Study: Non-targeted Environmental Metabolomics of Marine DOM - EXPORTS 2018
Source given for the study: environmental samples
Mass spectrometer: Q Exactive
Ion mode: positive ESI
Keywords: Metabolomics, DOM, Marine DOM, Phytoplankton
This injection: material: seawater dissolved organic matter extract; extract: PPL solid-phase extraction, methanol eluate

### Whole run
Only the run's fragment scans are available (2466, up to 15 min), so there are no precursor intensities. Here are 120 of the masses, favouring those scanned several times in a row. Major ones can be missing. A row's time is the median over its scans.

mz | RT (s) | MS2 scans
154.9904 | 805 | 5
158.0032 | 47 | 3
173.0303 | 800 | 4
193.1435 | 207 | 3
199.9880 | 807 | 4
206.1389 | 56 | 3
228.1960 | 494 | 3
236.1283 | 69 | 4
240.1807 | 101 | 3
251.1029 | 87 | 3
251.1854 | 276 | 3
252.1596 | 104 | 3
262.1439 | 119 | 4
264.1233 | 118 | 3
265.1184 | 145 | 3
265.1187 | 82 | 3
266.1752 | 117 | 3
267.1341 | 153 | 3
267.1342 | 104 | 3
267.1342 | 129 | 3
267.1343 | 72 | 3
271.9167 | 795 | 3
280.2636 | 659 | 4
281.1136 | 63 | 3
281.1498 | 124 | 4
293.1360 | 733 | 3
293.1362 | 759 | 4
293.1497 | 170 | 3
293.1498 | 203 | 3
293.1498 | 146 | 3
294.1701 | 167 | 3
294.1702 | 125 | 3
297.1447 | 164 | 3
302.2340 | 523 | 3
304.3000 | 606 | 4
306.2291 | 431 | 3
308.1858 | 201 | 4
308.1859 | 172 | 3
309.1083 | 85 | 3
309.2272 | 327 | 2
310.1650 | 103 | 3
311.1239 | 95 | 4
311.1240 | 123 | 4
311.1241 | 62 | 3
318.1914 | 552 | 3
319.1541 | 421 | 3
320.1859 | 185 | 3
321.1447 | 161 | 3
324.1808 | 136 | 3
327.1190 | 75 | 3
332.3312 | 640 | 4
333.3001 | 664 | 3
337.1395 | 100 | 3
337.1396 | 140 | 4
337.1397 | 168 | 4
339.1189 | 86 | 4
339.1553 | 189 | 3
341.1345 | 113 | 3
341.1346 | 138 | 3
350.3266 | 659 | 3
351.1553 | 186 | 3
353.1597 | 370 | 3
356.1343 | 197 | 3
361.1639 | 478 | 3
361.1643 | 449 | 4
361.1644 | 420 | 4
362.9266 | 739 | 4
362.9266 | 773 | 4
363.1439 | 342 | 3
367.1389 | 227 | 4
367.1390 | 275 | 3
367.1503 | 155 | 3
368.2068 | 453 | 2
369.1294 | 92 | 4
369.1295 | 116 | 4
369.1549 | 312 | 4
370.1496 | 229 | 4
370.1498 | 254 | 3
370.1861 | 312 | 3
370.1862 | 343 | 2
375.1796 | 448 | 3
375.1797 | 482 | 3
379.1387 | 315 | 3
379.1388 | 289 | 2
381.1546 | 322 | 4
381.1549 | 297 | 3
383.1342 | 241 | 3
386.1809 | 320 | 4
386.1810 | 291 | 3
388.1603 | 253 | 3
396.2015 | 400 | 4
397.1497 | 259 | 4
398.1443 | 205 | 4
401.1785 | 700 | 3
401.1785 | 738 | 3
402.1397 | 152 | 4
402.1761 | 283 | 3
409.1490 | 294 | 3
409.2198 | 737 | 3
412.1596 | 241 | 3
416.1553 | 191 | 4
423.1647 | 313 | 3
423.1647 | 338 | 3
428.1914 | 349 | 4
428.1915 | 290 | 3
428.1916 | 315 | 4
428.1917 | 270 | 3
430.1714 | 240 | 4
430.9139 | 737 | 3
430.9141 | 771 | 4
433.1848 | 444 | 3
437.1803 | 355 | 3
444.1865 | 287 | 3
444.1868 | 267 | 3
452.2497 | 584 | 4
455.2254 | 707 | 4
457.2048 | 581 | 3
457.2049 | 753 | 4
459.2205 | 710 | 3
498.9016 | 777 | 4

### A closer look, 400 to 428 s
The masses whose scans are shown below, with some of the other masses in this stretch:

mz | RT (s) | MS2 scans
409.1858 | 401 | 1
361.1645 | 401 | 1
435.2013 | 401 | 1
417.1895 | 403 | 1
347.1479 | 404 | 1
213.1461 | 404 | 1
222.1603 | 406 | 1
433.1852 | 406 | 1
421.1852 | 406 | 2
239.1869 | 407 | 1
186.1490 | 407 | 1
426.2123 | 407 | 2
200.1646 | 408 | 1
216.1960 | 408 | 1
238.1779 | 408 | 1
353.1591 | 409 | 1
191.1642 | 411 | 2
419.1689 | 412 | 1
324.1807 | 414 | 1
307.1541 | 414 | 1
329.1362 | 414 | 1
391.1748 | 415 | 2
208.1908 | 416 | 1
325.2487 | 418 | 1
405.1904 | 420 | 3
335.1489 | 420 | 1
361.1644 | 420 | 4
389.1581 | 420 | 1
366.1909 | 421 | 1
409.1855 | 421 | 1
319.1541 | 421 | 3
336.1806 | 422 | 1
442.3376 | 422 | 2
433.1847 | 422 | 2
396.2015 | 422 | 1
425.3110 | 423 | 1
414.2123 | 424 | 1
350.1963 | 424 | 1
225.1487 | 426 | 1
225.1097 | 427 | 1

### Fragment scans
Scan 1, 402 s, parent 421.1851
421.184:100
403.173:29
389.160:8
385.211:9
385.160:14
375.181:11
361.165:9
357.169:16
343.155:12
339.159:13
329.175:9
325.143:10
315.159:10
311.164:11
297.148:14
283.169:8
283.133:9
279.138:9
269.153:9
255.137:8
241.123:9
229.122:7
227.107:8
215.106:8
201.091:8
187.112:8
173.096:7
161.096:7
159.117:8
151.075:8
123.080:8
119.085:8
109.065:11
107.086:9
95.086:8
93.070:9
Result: Likely formula C22H28O8 ([M+H]+, ion C22H29O8+). (p = 0.85).
Possible structures for C22H28O8 [M+H]+ (probability): CC1CC12C(=O)C1=C(C(=O)C2O)C2(C)CCCC(C)(CC(=O)O)C2C(O)C1OC=O, p=0.10; not listed, p=0.90
Assigned peaks: 421.184 = C22H29O8+ precursor; 389.160 = C21H25O7+ loss of CH4O; 375.181 = C21H27O6+ loss of CH2O2; 361.165 = C20H25O6+ loss of C2H4O2; 357.169 = C21H25O5+ loss of CH2O2 + H2O; 343.155 = C20H23O5+ loss of C2H6O3; 339.159 = C21H23O4+; 329.175 = C20H25O4+ loss of C2H4O4; 325.143 = C20H21O4+; 315.159 = C19H23O4+; 311.164 = C20H23O3+; 297.148 = C19H21O3+; 283.169 = C19H23O2+; 283.133 = C18H19O3+; 279.138 = C19H19O2+; 269.153 = C18H21O2+; 255.137 = C17H19O2+; 241.123 = C16H17O2+; 229.122 = C15H17O2+; 227.107 = C15H15O2+; 215.106 = C14H15O2+; 201.091 = C13H13O2+; 187.112 = C13H15O+; 173.096 = C12H13O+; 161.096 = C11H13O+; 159.117 = C12H15+; 151.075 = C9H11O2+; 123.080 = C8H11O+; 119.085 = C9H11+; 109.065 = C7H9O+; 107.086 = C8H11+; 95.086 = C7H11+; 93.070 = C7H9+

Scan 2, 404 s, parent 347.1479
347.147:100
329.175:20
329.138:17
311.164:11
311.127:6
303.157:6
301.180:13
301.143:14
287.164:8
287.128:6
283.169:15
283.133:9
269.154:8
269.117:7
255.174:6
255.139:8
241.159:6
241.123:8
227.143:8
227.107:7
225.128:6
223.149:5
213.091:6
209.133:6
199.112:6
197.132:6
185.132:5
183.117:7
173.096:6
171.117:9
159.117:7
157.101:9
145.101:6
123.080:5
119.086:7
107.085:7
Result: Mass differences fit H2O to 329.138, CH2O2 to 301.143, C2H4O2 to 287.128, CH2O2 + H2O to 283.133. Small ions: 171.117 C13H15+, 159.117 C12H15+, 157.101 C12H13+, 145.101 C11H13+, 123.080 C8H11O+, 119.086 C9H11+, 107.085 C8H11+.

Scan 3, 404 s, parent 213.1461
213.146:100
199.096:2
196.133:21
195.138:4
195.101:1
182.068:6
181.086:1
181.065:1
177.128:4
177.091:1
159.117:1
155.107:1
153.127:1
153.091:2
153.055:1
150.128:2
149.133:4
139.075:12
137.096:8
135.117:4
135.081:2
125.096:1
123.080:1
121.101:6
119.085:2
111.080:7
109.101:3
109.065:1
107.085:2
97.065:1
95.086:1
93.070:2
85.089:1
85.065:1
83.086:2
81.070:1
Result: Tentative composition C10H22NaO3+. This ion alone may not settle the call.

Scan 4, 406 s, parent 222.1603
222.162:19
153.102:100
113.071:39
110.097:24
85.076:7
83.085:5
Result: Tentative composition C12H20N3O+. (p = 0.88).
Assigned peaks: 222.162 = C12H20N3O+ precursor; 153.102 = C8H13N2O+ loss of C4H7N; 113.071 = C5H9N2O+; 110.097 = C7H12N+; 85.076 = C4H9N2+; 83.085 = C6H11+

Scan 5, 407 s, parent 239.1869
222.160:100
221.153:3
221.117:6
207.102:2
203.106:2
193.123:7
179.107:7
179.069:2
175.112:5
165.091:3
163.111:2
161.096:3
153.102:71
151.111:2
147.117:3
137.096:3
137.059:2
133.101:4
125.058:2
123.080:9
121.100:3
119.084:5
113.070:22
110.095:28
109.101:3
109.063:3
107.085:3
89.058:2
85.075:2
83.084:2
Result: Tentative composition C12H23N4O+. (p = 0.57).
Assigned peaks: 222.160 = C12H20N3O+ loss of NH3; 153.102 = C8H13N2O+ loss of C4H10N2; 123.080 = C8H11O+

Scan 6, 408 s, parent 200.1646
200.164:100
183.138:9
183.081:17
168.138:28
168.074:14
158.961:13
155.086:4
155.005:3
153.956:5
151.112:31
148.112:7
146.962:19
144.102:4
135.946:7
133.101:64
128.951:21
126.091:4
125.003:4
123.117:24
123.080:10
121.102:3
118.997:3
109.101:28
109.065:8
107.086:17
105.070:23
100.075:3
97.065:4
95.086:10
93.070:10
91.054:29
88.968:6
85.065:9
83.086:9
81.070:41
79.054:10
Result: Likely formula C11H21NO2 ([M+H]+, ion C11H22NO2+). (p = 0.88).
Assigned peaks: 200.164 = C11H22NO2+ precursor; 183.138 = C11H19O2+ loss of NH3; 168.138 = C10H18NO+ loss of CH4O; 151.112 = C10H15O+; 148.112 = C10H14N+; 144.102 = C7H14NO2+ loss of C4H8; 133.101 = C10H13+; 126.091 = C7H12NO+ loss of C4H10O; 123.117 = C9H15+ loss of C2H7NO2; 123.080 = C8H11O+; 121.102 = C9H13+; 109.101 = C8H13+ loss of C3H9NO2; 109.065 = C7H9O+; 107.086 = C8H11+; 105.070 = C8H9+; 100.075 = C5H10NO+; 97.065 = C6H9O+; 95.086 = C7H11+; 93.070 = C7H9+; 91.054 = C7H7+; 85.065 = C5H9O+; 83.086 = C6H11+; 81.070 = C6H9+; 79.054 = C6H7+

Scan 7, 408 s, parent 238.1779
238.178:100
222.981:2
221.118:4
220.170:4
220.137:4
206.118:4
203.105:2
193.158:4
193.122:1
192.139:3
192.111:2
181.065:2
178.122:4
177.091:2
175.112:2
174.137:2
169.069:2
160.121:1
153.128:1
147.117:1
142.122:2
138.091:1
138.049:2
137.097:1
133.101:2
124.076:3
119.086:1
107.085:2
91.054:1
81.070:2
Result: Ion formula C12H25NNaO2+; adduct and structure open. This ion alone may not settle the call.

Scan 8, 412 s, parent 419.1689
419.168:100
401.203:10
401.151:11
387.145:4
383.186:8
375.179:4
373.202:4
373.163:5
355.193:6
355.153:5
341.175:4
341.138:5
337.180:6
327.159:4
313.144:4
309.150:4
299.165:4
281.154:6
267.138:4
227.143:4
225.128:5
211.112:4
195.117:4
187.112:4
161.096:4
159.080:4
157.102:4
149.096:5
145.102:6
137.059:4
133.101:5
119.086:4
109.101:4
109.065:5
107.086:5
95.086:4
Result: Tentative composition C22H27O8+. This scan alone may not settle the call. (p = 0.81).
Assigned peaks: 419.168 = C22H27O8+ precursor; 341.175 = C21H25O4+ loss of CH2O4; 341.138 = C20H21O5+ loss of C2H6O3; 327.159 = C20H23O4+ loss of C2H4O4; 313.144 = C19H21O4+; 309.150 = C20H21O3+; 299.165 = C19H23O3+; 281.154 = C19H21O2+; 267.138 = C18H19O2+; 227.143 = C16H19O+; 225.128 = C16H17O+; 211.112 = C15H15O+; 195.117 = C15H15+; 187.112 = C13H15O+; 161.096 = C11H13O+; 159.080 = C11H11O+; 157.102 = C12H13+; 149.096 = C10H13O+; 145.102 = C11H13+; 137.059 = C8H9O2+; 133.101 = C10H13+; 119.086 = C9H11+; 109.101 = C8H13+; 109.065 = C7H9O+; 107.086 = C8H11+; 95.086 = C7H11+

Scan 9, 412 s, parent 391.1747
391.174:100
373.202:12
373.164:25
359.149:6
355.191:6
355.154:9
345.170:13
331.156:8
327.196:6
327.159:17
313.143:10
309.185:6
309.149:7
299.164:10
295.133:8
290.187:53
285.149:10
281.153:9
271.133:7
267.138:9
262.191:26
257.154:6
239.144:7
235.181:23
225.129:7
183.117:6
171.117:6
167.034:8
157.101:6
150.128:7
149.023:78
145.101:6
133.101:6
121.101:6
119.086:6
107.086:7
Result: Likely formula C21H26O7 ([M+H]+, ion C21H27O7+). This scan alone may not settle the call. (p = 0.77).
Assigned peaks: 391.174 = C21H27O7+ precursor; 373.164 = C21H25O6+ loss of H2O; 359.149 = C20H23O6+ loss of CH4O; 355.154 = C21H23O5+ loss of 2 H2O; 345.170 = C20H25O5+ loss of CH2O2; 327.159 = C20H23O4+ loss of CH2O2 + H2O; 313.143 = C19H21O4+ loss of C2H6O3; 309.149 = C20H21O3+; 299.164 = C19H23O3+ loss of C2H4O4; 295.133 = C19H19O3+; 285.149 = C18H21O3+; 281.153 = C19H21O2+; 271.133 = C17H19O3+; 267.138 = C18H19O2+; 257.154 = C17H21O2+; 239.144 = C17H19O+; 183.117 = C14H15+; 171.117 = C13H15+; 167.034 = C8H7O4+; 157.101 = C12H13+; 149.023 = C8H5O3+; 145.101 = C11H13+; 133.101 = C10H13+; 121.101 = C9H13+; 119.086 = C9H11+; 107.086 = C8H11+

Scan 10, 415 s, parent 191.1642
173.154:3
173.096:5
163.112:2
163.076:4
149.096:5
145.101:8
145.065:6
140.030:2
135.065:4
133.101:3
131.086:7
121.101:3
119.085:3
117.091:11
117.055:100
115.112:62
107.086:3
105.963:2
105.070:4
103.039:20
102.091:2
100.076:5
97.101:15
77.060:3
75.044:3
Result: Tentative composition C10H23O3+.

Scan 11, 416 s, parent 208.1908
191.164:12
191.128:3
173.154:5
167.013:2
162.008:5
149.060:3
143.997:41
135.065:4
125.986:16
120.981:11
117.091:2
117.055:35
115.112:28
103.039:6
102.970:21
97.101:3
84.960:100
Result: Tentative composition C10H26NO3+. This ion alone may not settle the call. Much of the strong signal is not assigned to this ion.

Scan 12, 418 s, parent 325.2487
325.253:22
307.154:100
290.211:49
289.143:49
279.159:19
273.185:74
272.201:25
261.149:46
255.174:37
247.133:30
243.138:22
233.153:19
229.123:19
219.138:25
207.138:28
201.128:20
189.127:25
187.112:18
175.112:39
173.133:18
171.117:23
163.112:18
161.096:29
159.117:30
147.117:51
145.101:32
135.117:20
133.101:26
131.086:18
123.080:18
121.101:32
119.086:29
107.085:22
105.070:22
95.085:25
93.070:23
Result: Tentative composition C18H33N2O3+. This ion alone may not settle the call. (p = 0.55).
Assigned peaks: 290.211 = C18H28NO2+ loss of H2O + NH3; 272.201 = C18H26NO+ loss of 2 H2O + NH3; 233.153 = C15H21O2+; 207.138 = C13H19O2+; 175.112 = C12H15O+; 173.133 = C13H17+; 171.117 = C13H15+; 163.112 = C11H15O+; 161.096 = C11H13O+; 159.117 = C12H15+; 147.117 = C11H15+; 145.101 = C11H13+; 135.117 = C10H15+; 133.101 = C10H13+; 131.086 = C10H11+; 123.080 = C8H11O+; 121.101 = C9H13+; 119.086 = C9H11+; 107.085 = C8H11+; 105.070 = C8H9+; 95.085 = C7H11+; 93.070 = C7H9+

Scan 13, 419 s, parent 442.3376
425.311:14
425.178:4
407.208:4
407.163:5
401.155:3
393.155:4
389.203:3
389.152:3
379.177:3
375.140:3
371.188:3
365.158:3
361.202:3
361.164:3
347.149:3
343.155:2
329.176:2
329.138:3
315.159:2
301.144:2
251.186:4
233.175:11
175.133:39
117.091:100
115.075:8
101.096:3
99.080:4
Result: Likely PPG (7), CC(O)COC(C)COC(C)COC(C)COC(C)COC(C)COC(C)CO (C21H44O8, [M+NH4]+). (p = 0.73). Likely class: Organooxygen compounds.
Possible structures for C21H44O8 [M+NH4]+ (probability): PPG (7), CC(O)COC(C)COC(C)COC(C)COC(C)COC(C)COC(C)CO, p=0.73; CC(O)COCC(C)OCC(C)OCC(C)OCC(C)OCC(C)OCC(C)O, p=0.04; not listed, p=0.23
Assigned peaks: 425.311 = C21H45O8+ loss of NH3; 251.186 = C12H27O5+; 233.175 = C12H25O4+; 175.133 = C9H19O3+; 117.091 = C6H13O2+; 115.075 = C6H11O2+

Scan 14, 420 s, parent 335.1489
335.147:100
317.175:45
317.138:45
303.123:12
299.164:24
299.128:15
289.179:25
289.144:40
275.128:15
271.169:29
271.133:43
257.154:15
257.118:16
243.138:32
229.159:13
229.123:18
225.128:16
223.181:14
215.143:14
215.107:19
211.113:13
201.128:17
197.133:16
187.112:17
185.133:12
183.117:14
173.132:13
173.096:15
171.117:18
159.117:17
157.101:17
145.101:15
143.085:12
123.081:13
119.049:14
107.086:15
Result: Likely formula C18H22O6 ([M+H]+, ion C18H23O6+). (p = 0.74).
Assigned peaks: 335.147 = C18H23O6+ precursor; 317.138 = C18H21O5+ loss of H2O; 303.123 = C17H19O5+ loss of CH4O; 299.128 = C18H19O4+ loss of 2 H2O; 289.144 = C17H21O4+ loss of CH2O2; 275.128 = C16H19O4+ loss of C2H4O2; 271.133 = C17H19O3+ loss of CH2O2 + H2O; 257.154 = C17H21O2+ loss of CH2O4; 257.118 = C16H17O3+ loss of C2H6O3; 243.138 = C16H19O2+ loss of C2H4O4; 229.159 = C16H21O+; 229.123 = C15H17O2+; 225.128 = C16H17O+; 215.143 = C15H19O+; 215.107 = C14H15O2+; 211.113 = C15H15O+; 201.128 = C14H17O+; 197.133 = C15H17+; 187.112 = C13H15O+; 185.133 = C14H17+; 183.117 = C14H15+; 173.132 = C13H17+; 173.096 = C12H13O+; 171.117 = C13H15+; 159.117 = C12H15+; 157.101 = C12H13+; 145.101 = C11H13+; 143.085 = C11H11+; 123.081 = C8H11O+; 119.049 = C8H7O+; 107.086 = C8H11+

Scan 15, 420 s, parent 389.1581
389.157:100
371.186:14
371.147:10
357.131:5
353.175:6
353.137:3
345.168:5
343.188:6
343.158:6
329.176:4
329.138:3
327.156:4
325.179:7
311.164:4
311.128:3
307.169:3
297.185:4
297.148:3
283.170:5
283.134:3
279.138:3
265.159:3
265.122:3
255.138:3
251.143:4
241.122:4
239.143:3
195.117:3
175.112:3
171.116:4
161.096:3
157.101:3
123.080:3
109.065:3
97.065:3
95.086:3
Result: Tentative composition C19H26NaO7+. (p = 0.74).
Assigned peaks: 389.157 = C19H26NaO7+ precursor; 371.147 = C19H24NaO6+ loss of H2O; 357.131 = C18H22NaO6+ loss of CH4O; 345.168 = C18H26NaO5+ loss of CO2; 329.138 = C19H21O5+; 327.156 = C18H24NaO4+ loss of CH2O3; 311.128 = C19H19O4+; 297.148 = C19H21O3+; 283.134 = C18H19O3+; 265.122 = C18H17O2+; 255.138 = C17H19O2+; 251.143 = C18H19O+; 241.122 = C16H17O2+; 239.143 = C17H19O+; 195.117 = C15H15+; 175.112 = C12H15O+; 171.116 = C13H15+; 161.096 = C11H13O+; 157.101 = C12H13+; 123.080 = C8H11O+; 109.065 = C7H9O+; 97.065 = C6H9O+; 95.086 = C7H11+

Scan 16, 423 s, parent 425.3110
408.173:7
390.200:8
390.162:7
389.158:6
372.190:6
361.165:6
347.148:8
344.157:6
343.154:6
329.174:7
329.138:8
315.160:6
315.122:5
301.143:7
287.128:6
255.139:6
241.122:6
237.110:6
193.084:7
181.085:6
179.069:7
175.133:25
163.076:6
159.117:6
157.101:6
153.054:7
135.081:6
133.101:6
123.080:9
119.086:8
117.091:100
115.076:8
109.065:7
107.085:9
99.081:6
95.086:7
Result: Appears at about the same time as scan 13, and together they fit one molecule, C21H44O8, as [M+NH4]+ there and [M+H]+ here. Likely PPG (7), CC(O)COC(C)COC(C)COC(C)COC(C)COC(C)COC(C)CO (C21H44O8, [M+H]+). (p = 0.83). Likely class: Organooxygen compounds.
Possible structures for C21H44O8 [M+H]+ (probability): PPG (7), CC(O)COC(C)COC(C)COC(C)COC(C)COC(C)COC(C)CO, p=0.83; not listed, p=0.17
Assigned peaks: 175.133 = C9H19O3+; 163.076 = C10H11O2+; 159.117 = C12H15+; 157.101 = C12H13+; 153.054 = C8H9O3+; 135.081 = C9H11O+; 133.101 = C10H13+; 123.080 = C8H11O+; 119.086 = C9H11+; 117.091 = C6H13O2+; 115.076 = C6H11O2+; 109.065 = C7H9O+; 107.085 = C8H11+; 99.081 = C6H11O+; 95.086 = C7H11+

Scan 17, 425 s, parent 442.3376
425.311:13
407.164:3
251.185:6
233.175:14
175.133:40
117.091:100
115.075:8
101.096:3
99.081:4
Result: Likely PPG (7), CC(O)COC(C)COC(C)COC(C)COC(C)COC(C)COC(C)CO (C21H44O8, [M+NH4]+). (p = 0.76). Likely class: Organooxygen compounds.
Possible structures for C21H44O8 [M+NH4]+ (probability): PPG (7), CC(O)COC(C)COC(C)COC(C)COC(C)COC(C)COC(C)CO, p=0.76; CC(O)COCC(C)OCC(C)OCC(C)OCC(C)OCC(C)OCC(C)O, p=0.04; not listed, p=0.20
Assigned peaks: 425.311 = C21H45O8+ loss of NH3; 251.185 = C12H27O5+; 233.175 = C12H25O4+; 175.133 = C9H19O3+; 117.091 = C6H13O2+; 115.075 = C6H11O2+; 99.081 = C6H11O+

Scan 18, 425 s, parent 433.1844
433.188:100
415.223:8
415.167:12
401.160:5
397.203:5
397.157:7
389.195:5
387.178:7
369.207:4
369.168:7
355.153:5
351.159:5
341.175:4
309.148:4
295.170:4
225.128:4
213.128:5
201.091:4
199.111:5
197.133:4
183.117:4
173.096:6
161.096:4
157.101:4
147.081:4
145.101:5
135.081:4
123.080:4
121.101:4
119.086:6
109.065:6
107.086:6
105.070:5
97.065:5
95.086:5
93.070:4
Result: Tentative composition C23H29O8+. This scan alone may not settle the call. (p = 0.77).
Assigned peaks: 433.188 = C23H29O8+ precursor; 401.160 = C22H25O7+ loss of CH4O; 355.153 = C21H23O5+ loss of C2H6O3; 351.159 = C22H23O4+; 341.175 = C21H25O4+ loss of C2H4O4; 309.148 = C20H21O3+; 295.170 = C20H23O2+; 225.128 = C16H17O+; 213.128 = C15H17O+; 201.091 = C13H13O2+; 199.111 = C14H15O+; 197.133 = C15H17+; 183.117 = C14H15+; 173.096 = C12H13O+; 161.096 = C11H13O+; 157.101 = C12H13+; 147.081 = C10H11O+; 145.101 = C11H13+; 135.081 = C9H11O+; 123.080 = C8H11O+; 121.101 = C9H13+; 119.086 = C9H11+; 109.065 = C7H9O+; 107.086 = C8H11+; 105.070 = C8H9+; 97.065 = C6H9O+; 95.086 = C7H11+; 93.070 = C7H9+

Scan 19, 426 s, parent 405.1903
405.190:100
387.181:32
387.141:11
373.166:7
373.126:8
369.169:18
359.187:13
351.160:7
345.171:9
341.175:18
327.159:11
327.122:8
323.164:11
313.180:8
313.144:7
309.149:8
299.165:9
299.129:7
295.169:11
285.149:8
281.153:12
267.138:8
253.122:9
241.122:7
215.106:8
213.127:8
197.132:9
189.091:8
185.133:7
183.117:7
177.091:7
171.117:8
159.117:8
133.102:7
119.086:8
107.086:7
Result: Likely formula C22H28O7 ([M+H]+, ion C22H29O7+). (p = 0.79).
Assigned peaks: 405.190 = C22H29O7+ precursor; 387.181 = C22H27O6+ loss of H2O; 373.166 = C21H25O6+ loss of CH4O; 351.160 = C22H23O4+ loss of 3 H2O; 345.171 = C20H25O5+ loss of C2H4O2; 341.175 = C21H25O4+ loss of CH2O2 + H2O; 327.159 = C20H23O4+ loss of C2H6O3; 327.122 = C19H19O5+; 323.164 = C21H23O3+; 313.180 = C20H25O3+ loss of C2H4O4; 313.144 = C19H21O4+ loss of C3H8O3; 309.149 = C20H21O3+; 299.165 = C19H23O3+; 299.129 = C18H19O4+; 295.169 = C20H23O2+; 285.149 = C18H21O3+; 281.153 = C19H21O2+; 267.138 = C18H19O2+; 253.122 = C17H17O2+; 241.122 = C16H17O2+; 215.106 = C14H15O2+; 213.127 = C15H17O+; 197.132 = C15H17+; 189.091 = C12H13O2+; 185.133 = C14H17+; 183.117 = C14H15+; 177.091 = C11H13O2+; 171.117 = C13H15+; 159.117 = C12H15+; 133.102 = C10H13+; 119.086 = C9H11+; 107.086 = C8H11+

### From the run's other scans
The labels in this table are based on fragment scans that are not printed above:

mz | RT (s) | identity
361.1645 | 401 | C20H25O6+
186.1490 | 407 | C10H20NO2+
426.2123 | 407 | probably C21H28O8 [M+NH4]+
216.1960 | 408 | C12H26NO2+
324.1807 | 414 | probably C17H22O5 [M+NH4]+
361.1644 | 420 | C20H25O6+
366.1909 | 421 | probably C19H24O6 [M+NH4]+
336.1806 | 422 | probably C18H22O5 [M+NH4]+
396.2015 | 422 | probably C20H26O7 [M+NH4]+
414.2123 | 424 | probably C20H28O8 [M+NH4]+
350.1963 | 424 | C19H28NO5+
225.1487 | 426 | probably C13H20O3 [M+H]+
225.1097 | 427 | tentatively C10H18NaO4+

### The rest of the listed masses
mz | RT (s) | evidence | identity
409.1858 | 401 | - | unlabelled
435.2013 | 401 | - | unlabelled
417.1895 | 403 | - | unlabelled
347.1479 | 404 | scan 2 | unlabelled
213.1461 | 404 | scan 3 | tentatively C10H22NaO3+
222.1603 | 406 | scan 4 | tentatively C12H20N3O+
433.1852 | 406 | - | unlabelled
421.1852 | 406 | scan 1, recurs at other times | probably C22H28O8 [M+H]+ (perhaps background, or a peak's tail)
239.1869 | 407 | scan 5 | tentatively C12H23N4O+
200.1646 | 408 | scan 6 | probably C11H21NO2 [M+H]+
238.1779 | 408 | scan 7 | probably C12H25NNaO2+
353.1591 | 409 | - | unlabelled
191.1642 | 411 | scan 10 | tentatively C10H23O3+
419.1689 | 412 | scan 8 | tentatively C22H27O8+
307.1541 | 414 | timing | probably [M+H]+ of the molecule that gives 324.1807 (C17H22O5)
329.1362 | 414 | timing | probably [M+Na]+ of the molecule that gives 324.1807 (C17H22O5)
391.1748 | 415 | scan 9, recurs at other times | probably C21H26O7 [M+H]+ (perhaps background, or a peak's tail)
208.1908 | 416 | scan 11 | tentatively C10H26NO3+ (the spectrum may be mixed)
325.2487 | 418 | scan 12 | tentatively C18H33N2O3+
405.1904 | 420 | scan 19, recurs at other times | probably C22H28O7 [M+H]+ (perhaps background, or a peak's tail)
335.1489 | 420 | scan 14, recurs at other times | probably C18H22O6 [M+H]+ (perhaps background, or a peak's tail)
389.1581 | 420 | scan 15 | tentatively C19H26NaO7+
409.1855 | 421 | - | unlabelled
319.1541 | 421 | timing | probably [M+H]+ of the molecule that gives 336.1806 (C18H22O5)
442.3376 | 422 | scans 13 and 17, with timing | probably [M+NH4]+ of the molecule that gives 425.3110 (likely PPG (7)), usually a lab contaminant
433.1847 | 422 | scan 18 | tentatively C23H29O8+
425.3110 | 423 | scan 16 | likely PPG (7), C21H44O8 [M+H]+, usually a lab contaminant

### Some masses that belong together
- At 414 s, 3 masses probably come from one molecule, C17H22O5: 324.1807 [M+NH4]+, 307.1541 [M+H]+ and 329.1362 [M+Na]+.
- At 422 s, 2 masses probably come from one molecule, C18H22O5: 336.1806 [M+NH4]+ and 319.1541 [M+H]+.
- At 423 s, 2 masses probably come from one molecule, likely PPG (7) (C21H44O8), usually a lab contaminant: 425.3110 [M+H]+ and 442.3376 [M+NH4]+.